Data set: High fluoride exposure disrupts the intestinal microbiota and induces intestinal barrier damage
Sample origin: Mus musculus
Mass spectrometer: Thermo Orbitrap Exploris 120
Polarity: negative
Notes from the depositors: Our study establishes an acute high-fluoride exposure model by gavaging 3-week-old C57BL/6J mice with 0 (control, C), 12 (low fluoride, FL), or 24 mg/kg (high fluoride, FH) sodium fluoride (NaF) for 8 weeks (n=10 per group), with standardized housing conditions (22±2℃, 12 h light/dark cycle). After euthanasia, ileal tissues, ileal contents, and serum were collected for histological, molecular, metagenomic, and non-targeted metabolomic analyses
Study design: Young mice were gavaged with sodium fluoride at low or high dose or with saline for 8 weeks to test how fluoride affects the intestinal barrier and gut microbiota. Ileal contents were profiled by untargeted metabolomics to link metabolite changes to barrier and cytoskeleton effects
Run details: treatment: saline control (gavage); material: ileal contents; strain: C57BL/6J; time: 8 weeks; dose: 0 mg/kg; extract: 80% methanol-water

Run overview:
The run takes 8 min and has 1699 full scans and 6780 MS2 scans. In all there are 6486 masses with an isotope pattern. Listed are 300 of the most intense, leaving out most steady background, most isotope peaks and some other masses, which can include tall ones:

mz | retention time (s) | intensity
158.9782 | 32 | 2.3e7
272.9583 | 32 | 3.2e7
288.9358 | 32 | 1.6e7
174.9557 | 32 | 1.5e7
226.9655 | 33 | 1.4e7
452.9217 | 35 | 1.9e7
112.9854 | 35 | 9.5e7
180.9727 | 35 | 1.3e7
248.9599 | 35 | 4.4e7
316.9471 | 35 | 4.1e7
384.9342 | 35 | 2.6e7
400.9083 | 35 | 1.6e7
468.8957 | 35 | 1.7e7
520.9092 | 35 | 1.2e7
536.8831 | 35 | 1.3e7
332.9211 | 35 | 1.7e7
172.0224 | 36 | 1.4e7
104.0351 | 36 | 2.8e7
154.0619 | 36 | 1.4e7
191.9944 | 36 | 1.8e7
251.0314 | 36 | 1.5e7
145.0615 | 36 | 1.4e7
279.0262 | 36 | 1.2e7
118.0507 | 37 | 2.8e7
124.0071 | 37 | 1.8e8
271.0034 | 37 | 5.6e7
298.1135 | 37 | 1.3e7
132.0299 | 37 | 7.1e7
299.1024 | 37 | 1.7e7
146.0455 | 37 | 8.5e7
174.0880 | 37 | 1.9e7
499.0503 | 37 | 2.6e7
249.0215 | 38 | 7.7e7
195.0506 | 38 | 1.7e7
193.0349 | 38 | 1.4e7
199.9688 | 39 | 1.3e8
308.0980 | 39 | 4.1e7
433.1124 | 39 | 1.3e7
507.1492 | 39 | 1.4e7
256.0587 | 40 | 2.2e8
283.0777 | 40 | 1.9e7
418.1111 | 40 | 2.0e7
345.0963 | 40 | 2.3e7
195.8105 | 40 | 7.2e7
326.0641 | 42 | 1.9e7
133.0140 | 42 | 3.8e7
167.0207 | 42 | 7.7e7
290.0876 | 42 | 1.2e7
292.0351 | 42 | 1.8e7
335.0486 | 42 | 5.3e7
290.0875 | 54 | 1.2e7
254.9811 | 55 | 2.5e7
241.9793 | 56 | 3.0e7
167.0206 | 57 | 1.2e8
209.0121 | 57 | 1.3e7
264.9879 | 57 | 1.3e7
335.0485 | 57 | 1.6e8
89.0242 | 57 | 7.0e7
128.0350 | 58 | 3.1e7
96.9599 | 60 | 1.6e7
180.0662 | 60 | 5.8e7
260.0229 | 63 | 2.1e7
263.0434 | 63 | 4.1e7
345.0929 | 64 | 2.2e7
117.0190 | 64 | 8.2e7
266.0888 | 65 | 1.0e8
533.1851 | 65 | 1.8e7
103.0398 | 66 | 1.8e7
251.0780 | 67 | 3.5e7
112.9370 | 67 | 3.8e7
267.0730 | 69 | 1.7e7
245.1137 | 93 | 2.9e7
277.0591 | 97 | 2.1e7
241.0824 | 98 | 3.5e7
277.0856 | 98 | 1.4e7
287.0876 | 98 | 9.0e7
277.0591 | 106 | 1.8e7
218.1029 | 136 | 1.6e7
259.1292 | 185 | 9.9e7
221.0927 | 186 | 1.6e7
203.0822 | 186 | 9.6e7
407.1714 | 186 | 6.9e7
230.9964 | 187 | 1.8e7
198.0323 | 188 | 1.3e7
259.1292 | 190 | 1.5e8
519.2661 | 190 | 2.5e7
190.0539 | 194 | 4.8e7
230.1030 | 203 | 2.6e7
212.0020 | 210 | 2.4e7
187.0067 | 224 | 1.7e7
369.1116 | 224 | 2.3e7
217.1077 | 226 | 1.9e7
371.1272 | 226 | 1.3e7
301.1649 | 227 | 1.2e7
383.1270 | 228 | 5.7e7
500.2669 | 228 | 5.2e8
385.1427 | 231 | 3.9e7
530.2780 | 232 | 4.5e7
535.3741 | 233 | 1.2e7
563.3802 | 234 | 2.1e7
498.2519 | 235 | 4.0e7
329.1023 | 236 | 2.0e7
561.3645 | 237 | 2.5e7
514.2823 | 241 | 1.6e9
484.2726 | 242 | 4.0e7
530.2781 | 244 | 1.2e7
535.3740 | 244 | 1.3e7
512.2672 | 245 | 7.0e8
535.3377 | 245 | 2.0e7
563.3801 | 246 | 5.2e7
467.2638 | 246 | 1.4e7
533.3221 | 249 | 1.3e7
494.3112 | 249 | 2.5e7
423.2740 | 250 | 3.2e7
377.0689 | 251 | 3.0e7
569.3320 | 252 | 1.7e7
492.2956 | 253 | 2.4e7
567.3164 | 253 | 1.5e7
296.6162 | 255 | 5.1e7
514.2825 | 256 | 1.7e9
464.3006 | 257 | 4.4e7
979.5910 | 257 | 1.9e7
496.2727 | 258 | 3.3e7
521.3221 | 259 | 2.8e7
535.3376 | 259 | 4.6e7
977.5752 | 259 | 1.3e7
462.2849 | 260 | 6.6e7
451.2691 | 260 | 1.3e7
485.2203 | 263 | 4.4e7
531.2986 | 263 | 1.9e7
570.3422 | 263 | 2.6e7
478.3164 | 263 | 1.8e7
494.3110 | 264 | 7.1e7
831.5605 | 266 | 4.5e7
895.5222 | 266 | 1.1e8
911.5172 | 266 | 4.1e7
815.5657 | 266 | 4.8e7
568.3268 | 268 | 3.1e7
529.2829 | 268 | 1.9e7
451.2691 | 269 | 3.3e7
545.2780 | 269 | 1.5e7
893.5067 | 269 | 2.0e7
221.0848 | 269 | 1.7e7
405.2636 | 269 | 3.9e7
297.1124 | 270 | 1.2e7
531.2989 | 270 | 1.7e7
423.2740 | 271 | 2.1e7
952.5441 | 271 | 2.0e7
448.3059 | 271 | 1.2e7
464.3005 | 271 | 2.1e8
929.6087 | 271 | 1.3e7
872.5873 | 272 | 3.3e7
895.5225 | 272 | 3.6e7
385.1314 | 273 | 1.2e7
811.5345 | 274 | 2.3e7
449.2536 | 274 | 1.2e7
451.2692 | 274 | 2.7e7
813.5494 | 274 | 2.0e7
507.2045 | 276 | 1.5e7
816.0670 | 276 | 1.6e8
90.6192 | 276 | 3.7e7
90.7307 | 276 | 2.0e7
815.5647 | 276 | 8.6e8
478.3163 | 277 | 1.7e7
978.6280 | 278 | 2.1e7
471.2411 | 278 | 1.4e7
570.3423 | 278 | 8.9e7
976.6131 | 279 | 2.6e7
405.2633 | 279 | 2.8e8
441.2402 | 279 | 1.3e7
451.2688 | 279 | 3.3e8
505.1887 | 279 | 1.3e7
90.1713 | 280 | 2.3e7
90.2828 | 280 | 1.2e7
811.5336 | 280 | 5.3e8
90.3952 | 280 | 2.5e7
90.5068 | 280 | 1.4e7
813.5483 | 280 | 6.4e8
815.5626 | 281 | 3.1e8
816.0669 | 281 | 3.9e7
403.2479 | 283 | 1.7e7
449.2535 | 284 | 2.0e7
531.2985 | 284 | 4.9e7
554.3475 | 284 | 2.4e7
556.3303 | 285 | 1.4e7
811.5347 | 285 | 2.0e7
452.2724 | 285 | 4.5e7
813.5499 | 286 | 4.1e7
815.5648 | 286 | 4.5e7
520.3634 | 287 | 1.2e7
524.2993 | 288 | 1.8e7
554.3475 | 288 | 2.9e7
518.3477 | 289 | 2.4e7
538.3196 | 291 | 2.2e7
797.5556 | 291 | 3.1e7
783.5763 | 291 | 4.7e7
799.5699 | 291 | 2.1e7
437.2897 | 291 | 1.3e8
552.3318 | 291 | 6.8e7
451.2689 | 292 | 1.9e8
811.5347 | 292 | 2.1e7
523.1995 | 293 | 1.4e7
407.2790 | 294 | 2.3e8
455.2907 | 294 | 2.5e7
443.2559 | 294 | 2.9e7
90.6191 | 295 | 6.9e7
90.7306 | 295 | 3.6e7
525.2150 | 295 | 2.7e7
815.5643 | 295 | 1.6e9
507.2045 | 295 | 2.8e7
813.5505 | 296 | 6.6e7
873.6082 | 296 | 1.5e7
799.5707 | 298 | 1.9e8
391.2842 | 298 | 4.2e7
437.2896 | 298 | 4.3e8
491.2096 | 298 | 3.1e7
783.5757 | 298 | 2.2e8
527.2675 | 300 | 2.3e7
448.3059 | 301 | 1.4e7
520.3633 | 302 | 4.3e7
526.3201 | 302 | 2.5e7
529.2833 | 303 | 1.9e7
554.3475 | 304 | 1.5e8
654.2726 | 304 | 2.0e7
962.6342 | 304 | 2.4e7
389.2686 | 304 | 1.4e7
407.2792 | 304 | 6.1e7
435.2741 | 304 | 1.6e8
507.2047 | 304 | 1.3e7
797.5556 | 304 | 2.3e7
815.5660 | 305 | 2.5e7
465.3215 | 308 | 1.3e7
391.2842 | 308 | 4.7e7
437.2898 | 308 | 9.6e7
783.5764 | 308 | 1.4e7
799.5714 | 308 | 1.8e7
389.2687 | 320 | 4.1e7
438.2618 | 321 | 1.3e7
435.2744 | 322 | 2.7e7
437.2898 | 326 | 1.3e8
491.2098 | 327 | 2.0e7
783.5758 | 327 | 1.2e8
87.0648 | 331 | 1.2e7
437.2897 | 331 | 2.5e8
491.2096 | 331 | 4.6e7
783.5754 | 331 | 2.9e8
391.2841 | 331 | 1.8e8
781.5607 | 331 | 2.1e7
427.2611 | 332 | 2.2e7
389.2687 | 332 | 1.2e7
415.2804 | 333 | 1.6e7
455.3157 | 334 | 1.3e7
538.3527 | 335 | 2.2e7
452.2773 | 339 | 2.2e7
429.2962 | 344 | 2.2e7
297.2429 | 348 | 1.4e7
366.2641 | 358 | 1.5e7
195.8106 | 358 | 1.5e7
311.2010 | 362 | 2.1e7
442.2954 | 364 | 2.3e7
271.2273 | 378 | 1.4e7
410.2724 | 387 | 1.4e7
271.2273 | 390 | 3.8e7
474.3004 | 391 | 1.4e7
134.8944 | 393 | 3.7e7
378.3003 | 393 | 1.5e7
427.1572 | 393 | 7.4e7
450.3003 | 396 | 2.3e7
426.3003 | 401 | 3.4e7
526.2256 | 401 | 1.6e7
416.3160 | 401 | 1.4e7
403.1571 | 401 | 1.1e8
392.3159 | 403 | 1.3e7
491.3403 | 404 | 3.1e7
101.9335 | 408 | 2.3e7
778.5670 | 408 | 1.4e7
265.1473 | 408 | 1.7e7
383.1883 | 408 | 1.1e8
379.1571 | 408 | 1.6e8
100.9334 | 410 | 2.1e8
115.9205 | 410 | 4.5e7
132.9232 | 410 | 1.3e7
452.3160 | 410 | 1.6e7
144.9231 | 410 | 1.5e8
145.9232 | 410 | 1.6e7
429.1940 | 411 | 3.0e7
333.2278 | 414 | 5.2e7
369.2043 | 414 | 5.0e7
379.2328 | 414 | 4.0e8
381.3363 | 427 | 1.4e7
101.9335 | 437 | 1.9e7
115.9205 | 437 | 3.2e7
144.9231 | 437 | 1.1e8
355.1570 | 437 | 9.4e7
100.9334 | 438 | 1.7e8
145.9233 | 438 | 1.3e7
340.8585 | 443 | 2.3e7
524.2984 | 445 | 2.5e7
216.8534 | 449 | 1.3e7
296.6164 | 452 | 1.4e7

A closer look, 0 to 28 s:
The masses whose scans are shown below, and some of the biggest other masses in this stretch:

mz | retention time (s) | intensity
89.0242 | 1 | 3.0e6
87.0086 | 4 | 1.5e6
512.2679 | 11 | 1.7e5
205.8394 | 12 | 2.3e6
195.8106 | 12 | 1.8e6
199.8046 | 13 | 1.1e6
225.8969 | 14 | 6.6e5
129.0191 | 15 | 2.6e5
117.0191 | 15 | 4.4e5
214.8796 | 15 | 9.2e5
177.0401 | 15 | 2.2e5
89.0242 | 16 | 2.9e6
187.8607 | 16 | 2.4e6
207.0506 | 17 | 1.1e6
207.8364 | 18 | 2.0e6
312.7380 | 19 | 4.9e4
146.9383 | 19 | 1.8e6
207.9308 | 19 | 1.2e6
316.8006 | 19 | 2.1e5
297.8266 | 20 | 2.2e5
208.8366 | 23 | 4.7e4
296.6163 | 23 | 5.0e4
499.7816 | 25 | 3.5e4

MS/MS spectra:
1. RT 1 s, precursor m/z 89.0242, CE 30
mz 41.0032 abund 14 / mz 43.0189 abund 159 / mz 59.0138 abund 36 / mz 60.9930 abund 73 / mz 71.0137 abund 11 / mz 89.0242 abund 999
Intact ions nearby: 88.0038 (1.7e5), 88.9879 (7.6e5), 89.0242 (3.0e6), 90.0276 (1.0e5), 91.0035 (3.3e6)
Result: The ion is C3H5O3-. (p = 1.00).
Peaks:
- 89.0242: C3H5O3- precursor
- 71.0137: C3H3O2- loss of H2O
- 60.9930: CHO3- loss of C2H4
- 59.0138: C2H3O2- loss of CH2O
- 43.0189: C2H3O- loss of CH2O2
- 41.0032: C2HO- loss of CH4O2

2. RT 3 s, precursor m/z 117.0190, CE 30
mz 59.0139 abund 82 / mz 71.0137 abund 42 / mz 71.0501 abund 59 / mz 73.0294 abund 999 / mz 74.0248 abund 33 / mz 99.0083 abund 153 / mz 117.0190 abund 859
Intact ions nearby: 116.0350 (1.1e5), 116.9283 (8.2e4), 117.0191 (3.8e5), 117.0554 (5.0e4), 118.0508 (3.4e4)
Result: The ion is C4H5O4-. (p = 1.00).
Peaks:
- 117.0190: C4H5O4- precursor
- 99.0083: C4H3O3- loss of H2O
- 73.0294: C3H5O2- loss of CO2
- 71.0137: C3H3O2- loss of CH2O2
- 59.0139: C2H3O2- loss of C2H2O2

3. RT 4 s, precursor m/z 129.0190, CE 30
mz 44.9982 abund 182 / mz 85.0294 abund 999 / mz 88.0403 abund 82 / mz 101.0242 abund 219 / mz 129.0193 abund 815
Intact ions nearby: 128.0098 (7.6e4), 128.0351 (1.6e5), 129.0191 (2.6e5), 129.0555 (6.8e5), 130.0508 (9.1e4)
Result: Ion C5H5O4-, likely [M-H]- of C5H6O4; structure open. (p = 0.97).
Peaks:
- 129.0193: C5H5O4- precursor
- 101.0242: C4H5O3- loss of CO
- 85.0294: C4H5O2- loss of CO2
- 44.9982: CHO2- loss of C4H4O2
Possible structures for C5H6O4 [M-H]- (probability):
- Citraconic acid, CC(=CC(=O)O)C(=O)O: 0.20
- 2-methyl-3,4-dioxobutanoic acid, CC(C(=O)O)C(=O)C=O: 0.07
- O=C1CCC(C(=O)O)O1: 0.04
- 2,5-dioxopentanoic acid, O=CCCC(=O)C(=O)O: 0.04
- not listed: 0.65

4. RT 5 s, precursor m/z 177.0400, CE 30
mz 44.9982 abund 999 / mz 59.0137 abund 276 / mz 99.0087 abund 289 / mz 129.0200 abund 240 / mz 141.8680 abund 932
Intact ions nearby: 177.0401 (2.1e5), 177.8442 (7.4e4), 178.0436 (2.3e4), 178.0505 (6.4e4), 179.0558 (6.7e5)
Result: The ion is C6H9O6-. (p = 0.98).
Peaks:
- 129.0200: C5H5O4- loss of CH4O2
- 99.0087: C4H3O3- loss of C2H6O3
- 59.0137: C2H3O2-
- 44.9982: CHO2-

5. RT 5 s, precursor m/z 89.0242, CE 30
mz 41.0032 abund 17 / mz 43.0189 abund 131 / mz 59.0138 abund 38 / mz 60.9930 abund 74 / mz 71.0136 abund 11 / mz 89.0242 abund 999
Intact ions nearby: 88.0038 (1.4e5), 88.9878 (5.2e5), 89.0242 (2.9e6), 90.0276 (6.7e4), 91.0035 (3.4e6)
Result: The ion is C3H5O3-. (p = 1.00).
Peaks:
- 89.0242: C3H5O3- precursor
- 71.0136: C3H3O2- loss of H2O
- 60.9930: CHO3- loss of C2H4
- 59.0138: C2H3O2- loss of CH2O
- 43.0189: C2H3O- loss of CH2O2
- 41.0032: C2HO- loss of CH4O2

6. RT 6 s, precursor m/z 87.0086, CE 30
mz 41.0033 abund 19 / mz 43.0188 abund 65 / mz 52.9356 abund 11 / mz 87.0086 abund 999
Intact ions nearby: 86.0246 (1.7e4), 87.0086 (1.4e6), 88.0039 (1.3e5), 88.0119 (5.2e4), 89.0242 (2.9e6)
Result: The ion is C3H3O3-. (p = 1.00).
Peaks:
- 87.0086: C3H3O3- precursor
- 43.0188: C2H3O- loss of CO2
- 41.0033: C2HO- loss of CH2O2

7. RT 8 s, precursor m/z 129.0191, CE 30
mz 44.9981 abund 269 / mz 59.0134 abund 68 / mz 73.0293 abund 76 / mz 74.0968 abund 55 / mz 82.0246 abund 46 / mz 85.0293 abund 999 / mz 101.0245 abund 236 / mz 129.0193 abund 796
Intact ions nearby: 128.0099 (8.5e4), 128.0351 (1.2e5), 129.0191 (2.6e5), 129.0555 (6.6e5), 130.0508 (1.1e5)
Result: Ion C5H5O4-, likely [M-H]- of C5H6O4; structure open. (p = 0.95).
Peaks:
- 129.0193: C5H5O4- precursor
- 101.0245: C4H5O3- loss of CO
- 85.0293: C4H5O2- loss of CO2
- 73.0293: C3H5O2- loss of C2O2
- 59.0134: C2H3O2- loss of C3H2O2
- 44.9981: CHO2- loss of C4H4O2
Possible structures for C5H6O4 [M-H]- (probability):
- Citraconic acid, CC(=CC(=O)O)C(=O)O: 0.20
- 2-methyl-3,4-dioxobutanoic acid, CC(C(=O)O)C(=O)C=O: 0.07
- O=C1CCC(C(=O)O)O1: 0.04
- 2,5-dioxopentanoic acid, O=CCCC(=O)C(=O)O: 0.04
- not listed: 0.65

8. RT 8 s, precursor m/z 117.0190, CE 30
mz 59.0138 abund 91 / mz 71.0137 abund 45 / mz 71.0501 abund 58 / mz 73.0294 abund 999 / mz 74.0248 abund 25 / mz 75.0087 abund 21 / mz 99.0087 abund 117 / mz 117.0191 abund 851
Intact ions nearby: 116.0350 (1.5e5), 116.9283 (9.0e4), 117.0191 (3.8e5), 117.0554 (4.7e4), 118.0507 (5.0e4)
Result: The ion is C4H5O4-. (p = 1.00).
Peaks:
- 117.0191: C4H5O4- precursor
- 99.0087: C4H3O3- loss of H2O
- 73.0294: C3H5O2- loss of CO2
- 71.0137: C3H3O2- loss of CH2O2
- 59.0138: C2H3O2- loss of C2H2O2

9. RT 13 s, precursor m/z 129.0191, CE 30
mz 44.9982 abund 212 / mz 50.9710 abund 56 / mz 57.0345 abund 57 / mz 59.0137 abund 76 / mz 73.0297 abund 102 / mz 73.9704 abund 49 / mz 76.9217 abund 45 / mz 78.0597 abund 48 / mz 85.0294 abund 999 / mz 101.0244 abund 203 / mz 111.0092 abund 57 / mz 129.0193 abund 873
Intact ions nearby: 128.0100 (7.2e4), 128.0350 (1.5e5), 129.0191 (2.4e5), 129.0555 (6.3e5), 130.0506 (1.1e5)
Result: Ion C5H5O4-, likely [M-H]- of C5H6O4; structure open. (p = 0.94).
Peaks:
- 129.0193: C5H5O4- precursor
- 111.0092: C5H3O3- loss of H2O
- 101.0244: C4H5O3- loss of CO
- 85.0294: C4H5O2- loss of CO2
- 73.0297: C3H5O2- loss of C2O2
- 59.0137: C2H3O2- loss of C3H2O2
- 57.0345: C3H5O- loss of C2O3
- 44.9982: CHO2- loss of C4H4O2
Possible structures for C5H6O4 [M-H]- (probability):
- Citraconic acid, CC(=CC(=O)O)C(=O)O: 0.20
- 2-methyl-3,4-dioxobutanoic acid, CC(C(=O)O)C(=O)C=O: 0.07
- O=C1CCC(C(=O)O)O1: 0.04
- 2,5-dioxopentanoic acid, O=CCCC(=O)C(=O)O: 0.04
- not listed: 0.65

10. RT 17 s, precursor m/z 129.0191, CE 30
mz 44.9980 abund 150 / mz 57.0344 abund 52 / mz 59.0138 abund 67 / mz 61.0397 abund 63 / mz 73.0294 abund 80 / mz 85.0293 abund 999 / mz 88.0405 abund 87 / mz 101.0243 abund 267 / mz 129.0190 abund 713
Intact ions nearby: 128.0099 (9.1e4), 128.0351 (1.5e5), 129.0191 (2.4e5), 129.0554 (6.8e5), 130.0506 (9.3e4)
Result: Ion C5H5O4-, likely [M-H]- of C5H6O4; structure open. (p = 0.96).
Peaks:
- 129.0190: C5H5O4- precursor
- 101.0243: C4H5O3- loss of CO
- 85.0293: C4H5O2- loss of CO2
- 73.0294: C3H5O2- loss of C2O2
- 59.0138: C2H3O2- loss of C3H2O2
- 57.0344: C3H5O- loss of C2O3
- 44.9980: CHO2- loss of C4H4O2
Possible structures for C5H6O4 [M-H]- (probability):
- Citraconic acid, CC(=CC(=O)O)C(=O)O: 0.20
- 2-methyl-3,4-dioxobutanoic acid, CC(C(=O)O)C(=O)C=O: 0.07
- O=C1CCC(C(=O)O)O1: 0.04
- 2,5-dioxopentanoic acid, O=CCCC(=O)C(=O)O: 0.04
- not listed: 0.65

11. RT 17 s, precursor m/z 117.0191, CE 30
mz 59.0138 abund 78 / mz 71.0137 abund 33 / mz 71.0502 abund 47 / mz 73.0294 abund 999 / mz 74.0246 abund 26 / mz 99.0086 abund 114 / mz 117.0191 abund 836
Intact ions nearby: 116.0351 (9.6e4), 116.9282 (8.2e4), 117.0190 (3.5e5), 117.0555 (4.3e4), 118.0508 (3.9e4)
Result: The ion is C4H5O4-. (p = 1.00).
Peaks:
- 117.0191: C4H5O4- precursor
- 99.0086: C4H3O3- loss of H2O
- 73.0294: C3H5O2- loss of CO2
- 59.0138: C2H3O2- loss of C2H2O2

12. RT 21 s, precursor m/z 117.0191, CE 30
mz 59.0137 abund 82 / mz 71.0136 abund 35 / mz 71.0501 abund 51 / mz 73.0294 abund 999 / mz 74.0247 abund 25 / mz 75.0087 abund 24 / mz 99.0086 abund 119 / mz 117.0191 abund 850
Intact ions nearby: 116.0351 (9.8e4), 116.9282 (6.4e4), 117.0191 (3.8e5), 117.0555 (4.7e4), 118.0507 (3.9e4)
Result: The ion is C4H5O4-. (p = 1.00).
Peaks:
- 117.0191: C4H5O4- precursor
- 99.0086: C4H3O3- loss of H2O
- 73.0294: C3H5O2- loss of CO2
- 59.0137: C2H3O2- loss of C2H2O2

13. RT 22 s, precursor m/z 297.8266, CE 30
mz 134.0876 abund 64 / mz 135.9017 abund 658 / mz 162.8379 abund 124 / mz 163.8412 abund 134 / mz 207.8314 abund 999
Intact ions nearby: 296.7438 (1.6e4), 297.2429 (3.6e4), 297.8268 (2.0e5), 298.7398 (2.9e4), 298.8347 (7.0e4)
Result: Likely inorganic or metal-containing ion. (p = 0.80)

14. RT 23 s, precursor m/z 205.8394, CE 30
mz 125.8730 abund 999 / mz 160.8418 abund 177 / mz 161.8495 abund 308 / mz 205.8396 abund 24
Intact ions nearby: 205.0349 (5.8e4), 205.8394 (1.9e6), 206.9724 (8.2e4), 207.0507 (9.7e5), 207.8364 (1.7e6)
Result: Likely inorganic or metal-containing ion. (p = 0.80)

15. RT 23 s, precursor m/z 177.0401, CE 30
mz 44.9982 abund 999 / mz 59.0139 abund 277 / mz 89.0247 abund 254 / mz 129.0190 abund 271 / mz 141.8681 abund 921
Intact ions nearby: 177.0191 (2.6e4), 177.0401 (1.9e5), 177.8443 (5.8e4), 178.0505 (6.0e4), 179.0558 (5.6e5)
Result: The ion is C6H9O6-. (p = 0.98).
Peaks:
- 129.0190: C5H5O4- loss of CH4O2
- 89.0247: C3H5O3- loss of C3H4O3
- 59.0139: C2H3O2-
- 44.9982: CHO2-

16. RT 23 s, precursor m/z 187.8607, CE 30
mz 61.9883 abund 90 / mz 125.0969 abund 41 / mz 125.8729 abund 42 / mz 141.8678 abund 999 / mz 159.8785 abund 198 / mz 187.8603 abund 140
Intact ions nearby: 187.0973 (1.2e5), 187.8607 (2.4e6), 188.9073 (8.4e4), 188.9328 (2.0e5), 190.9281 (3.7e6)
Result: Likely inorganic or metal-containing ion. (p = 0.80)

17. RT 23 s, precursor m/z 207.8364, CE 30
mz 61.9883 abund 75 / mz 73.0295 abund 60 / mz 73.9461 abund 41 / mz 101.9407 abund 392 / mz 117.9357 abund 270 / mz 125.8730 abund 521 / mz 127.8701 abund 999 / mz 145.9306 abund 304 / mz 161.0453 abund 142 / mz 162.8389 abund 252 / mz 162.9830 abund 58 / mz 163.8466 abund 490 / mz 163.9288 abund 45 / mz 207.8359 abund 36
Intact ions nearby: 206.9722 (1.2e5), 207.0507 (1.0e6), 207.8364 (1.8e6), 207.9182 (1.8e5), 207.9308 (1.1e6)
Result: Likely inorganic or metal-containing ion. (p = 0.80) The spectrum may be mixed.

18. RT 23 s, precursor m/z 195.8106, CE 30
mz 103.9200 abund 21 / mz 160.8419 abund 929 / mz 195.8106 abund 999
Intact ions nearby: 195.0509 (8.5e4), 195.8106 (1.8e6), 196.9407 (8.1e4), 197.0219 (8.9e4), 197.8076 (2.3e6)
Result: Likely inorganic or metal-containing ion. This scan alone may not settle the call. (p = 0.74)

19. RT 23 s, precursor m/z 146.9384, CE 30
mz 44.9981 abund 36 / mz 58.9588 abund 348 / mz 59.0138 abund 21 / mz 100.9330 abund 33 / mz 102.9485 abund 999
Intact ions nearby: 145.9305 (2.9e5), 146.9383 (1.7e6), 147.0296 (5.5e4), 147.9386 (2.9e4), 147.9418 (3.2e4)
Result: Likely iron adduct ion: FeC2H3O4-. (p = 0.97)

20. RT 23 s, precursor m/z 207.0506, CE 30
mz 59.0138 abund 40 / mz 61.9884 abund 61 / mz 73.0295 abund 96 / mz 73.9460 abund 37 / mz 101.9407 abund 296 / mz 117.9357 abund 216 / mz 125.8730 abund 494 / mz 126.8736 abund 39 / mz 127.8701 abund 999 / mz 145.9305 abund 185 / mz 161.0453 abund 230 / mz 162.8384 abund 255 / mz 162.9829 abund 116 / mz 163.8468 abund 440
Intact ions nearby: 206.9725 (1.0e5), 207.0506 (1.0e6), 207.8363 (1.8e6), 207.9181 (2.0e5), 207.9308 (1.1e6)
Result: The ion is C7H11O7-. Some main peaks are unassigned, so the spectrum may be mixed. The spectrum may be mixed.

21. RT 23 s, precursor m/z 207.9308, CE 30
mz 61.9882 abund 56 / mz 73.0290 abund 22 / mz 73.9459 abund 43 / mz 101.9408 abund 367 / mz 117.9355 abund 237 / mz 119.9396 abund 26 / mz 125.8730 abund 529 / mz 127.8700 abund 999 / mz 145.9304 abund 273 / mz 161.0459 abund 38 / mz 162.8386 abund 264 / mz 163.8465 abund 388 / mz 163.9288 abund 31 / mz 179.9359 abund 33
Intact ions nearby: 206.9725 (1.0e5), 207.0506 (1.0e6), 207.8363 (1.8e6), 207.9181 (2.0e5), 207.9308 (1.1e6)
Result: Likely inorganic or metal-containing ion. (p = 0.80) The spectrum may be mixed.

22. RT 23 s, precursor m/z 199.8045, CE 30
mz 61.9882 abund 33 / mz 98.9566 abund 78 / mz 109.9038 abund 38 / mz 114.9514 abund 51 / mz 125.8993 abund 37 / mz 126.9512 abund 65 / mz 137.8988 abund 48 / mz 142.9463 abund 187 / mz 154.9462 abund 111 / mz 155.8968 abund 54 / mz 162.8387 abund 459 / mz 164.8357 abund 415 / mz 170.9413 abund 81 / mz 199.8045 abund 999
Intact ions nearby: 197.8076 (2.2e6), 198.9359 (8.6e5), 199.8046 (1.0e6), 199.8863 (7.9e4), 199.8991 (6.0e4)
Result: Likely inorganic or metal-containing ion. (p = 0.80)

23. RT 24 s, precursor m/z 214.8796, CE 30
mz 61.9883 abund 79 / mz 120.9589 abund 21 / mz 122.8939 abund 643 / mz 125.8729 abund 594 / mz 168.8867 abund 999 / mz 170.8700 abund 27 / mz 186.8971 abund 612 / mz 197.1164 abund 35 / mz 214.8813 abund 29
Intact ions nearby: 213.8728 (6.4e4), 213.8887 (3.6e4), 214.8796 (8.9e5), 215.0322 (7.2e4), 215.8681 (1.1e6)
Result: Likely inorganic or metal-containing ion. (p = 0.80)

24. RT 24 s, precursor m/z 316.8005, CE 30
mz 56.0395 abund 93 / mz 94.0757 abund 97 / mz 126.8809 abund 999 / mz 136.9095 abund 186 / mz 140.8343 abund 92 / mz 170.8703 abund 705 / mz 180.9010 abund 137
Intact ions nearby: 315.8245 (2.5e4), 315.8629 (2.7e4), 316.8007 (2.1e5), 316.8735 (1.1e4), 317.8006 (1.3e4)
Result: Likely inorganic or metal-containing ion. (p = 0.80)

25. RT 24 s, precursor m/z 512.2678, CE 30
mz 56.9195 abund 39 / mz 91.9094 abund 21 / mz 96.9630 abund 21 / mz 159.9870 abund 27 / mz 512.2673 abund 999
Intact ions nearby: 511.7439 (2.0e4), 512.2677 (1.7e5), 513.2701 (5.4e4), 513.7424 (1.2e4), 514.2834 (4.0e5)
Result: Ion formula probably C26H42NO7S-.

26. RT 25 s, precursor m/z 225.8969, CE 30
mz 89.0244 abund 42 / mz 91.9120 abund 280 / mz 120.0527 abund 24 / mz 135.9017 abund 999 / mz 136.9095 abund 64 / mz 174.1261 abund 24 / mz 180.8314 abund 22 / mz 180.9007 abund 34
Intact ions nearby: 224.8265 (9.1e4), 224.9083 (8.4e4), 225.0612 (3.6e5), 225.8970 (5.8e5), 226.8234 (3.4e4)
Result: Likely inorganic or metal-containing ion. (p = 0.80)

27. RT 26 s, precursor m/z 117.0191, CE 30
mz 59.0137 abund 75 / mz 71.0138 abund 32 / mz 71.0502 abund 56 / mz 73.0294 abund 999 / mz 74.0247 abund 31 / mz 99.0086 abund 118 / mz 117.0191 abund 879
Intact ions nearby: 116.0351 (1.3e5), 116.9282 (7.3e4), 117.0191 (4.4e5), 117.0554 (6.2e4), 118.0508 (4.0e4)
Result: The ion is C4H5O4-. (p = 1.00).
Peaks:
- 117.0191: C4H5O4- precursor
- 99.0086: C4H3O3- loss of H2O
- 73.0294: C3H5O2- loss of CO2
- 59.0137: C2H3O2- loss of C2H2O2

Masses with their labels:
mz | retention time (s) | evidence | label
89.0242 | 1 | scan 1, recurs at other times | C3H5O3- (perhaps background, or a peak's tail)
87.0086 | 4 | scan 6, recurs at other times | C3H3O3- (perhaps background, or a peak's tail)
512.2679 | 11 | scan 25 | tentatively C26H42NO7S-
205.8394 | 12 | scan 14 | probably an inorganic or metal-containing ion
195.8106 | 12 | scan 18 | probably an inorganic or metal-containing ion
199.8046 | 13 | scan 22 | probably an inorganic or metal-containing ion
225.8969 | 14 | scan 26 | probably an inorganic or metal-containing ion
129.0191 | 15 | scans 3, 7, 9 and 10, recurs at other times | probably C5H6O4 [M-H]- (perhaps background, or a peak's tail)
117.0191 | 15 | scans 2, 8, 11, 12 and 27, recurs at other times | C4H5O4- (perhaps background, or a peak's tail)
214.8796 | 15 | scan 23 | probably an inorganic or metal-containing ion
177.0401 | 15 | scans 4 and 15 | C6H9O6-
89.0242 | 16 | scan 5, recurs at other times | C3H5O3- (perhaps background, or a peak's tail)
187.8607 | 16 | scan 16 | probably an inorganic or metal-containing ion
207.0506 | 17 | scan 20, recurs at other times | probably C7H11O7- (the spectrum may be mixed) (perhaps background, or a peak's tail)
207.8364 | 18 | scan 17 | probably an inorganic or metal-containing ion
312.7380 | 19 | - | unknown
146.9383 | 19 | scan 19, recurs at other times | probably an iron adduct ion (perhaps background, or a peak's tail)
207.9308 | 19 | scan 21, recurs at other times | probably an inorganic or metal-containing ion (perhaps background, or a peak's tail)
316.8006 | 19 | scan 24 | probably an inorganic or metal-containing ion
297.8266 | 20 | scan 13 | probably an inorganic or metal-containing ion
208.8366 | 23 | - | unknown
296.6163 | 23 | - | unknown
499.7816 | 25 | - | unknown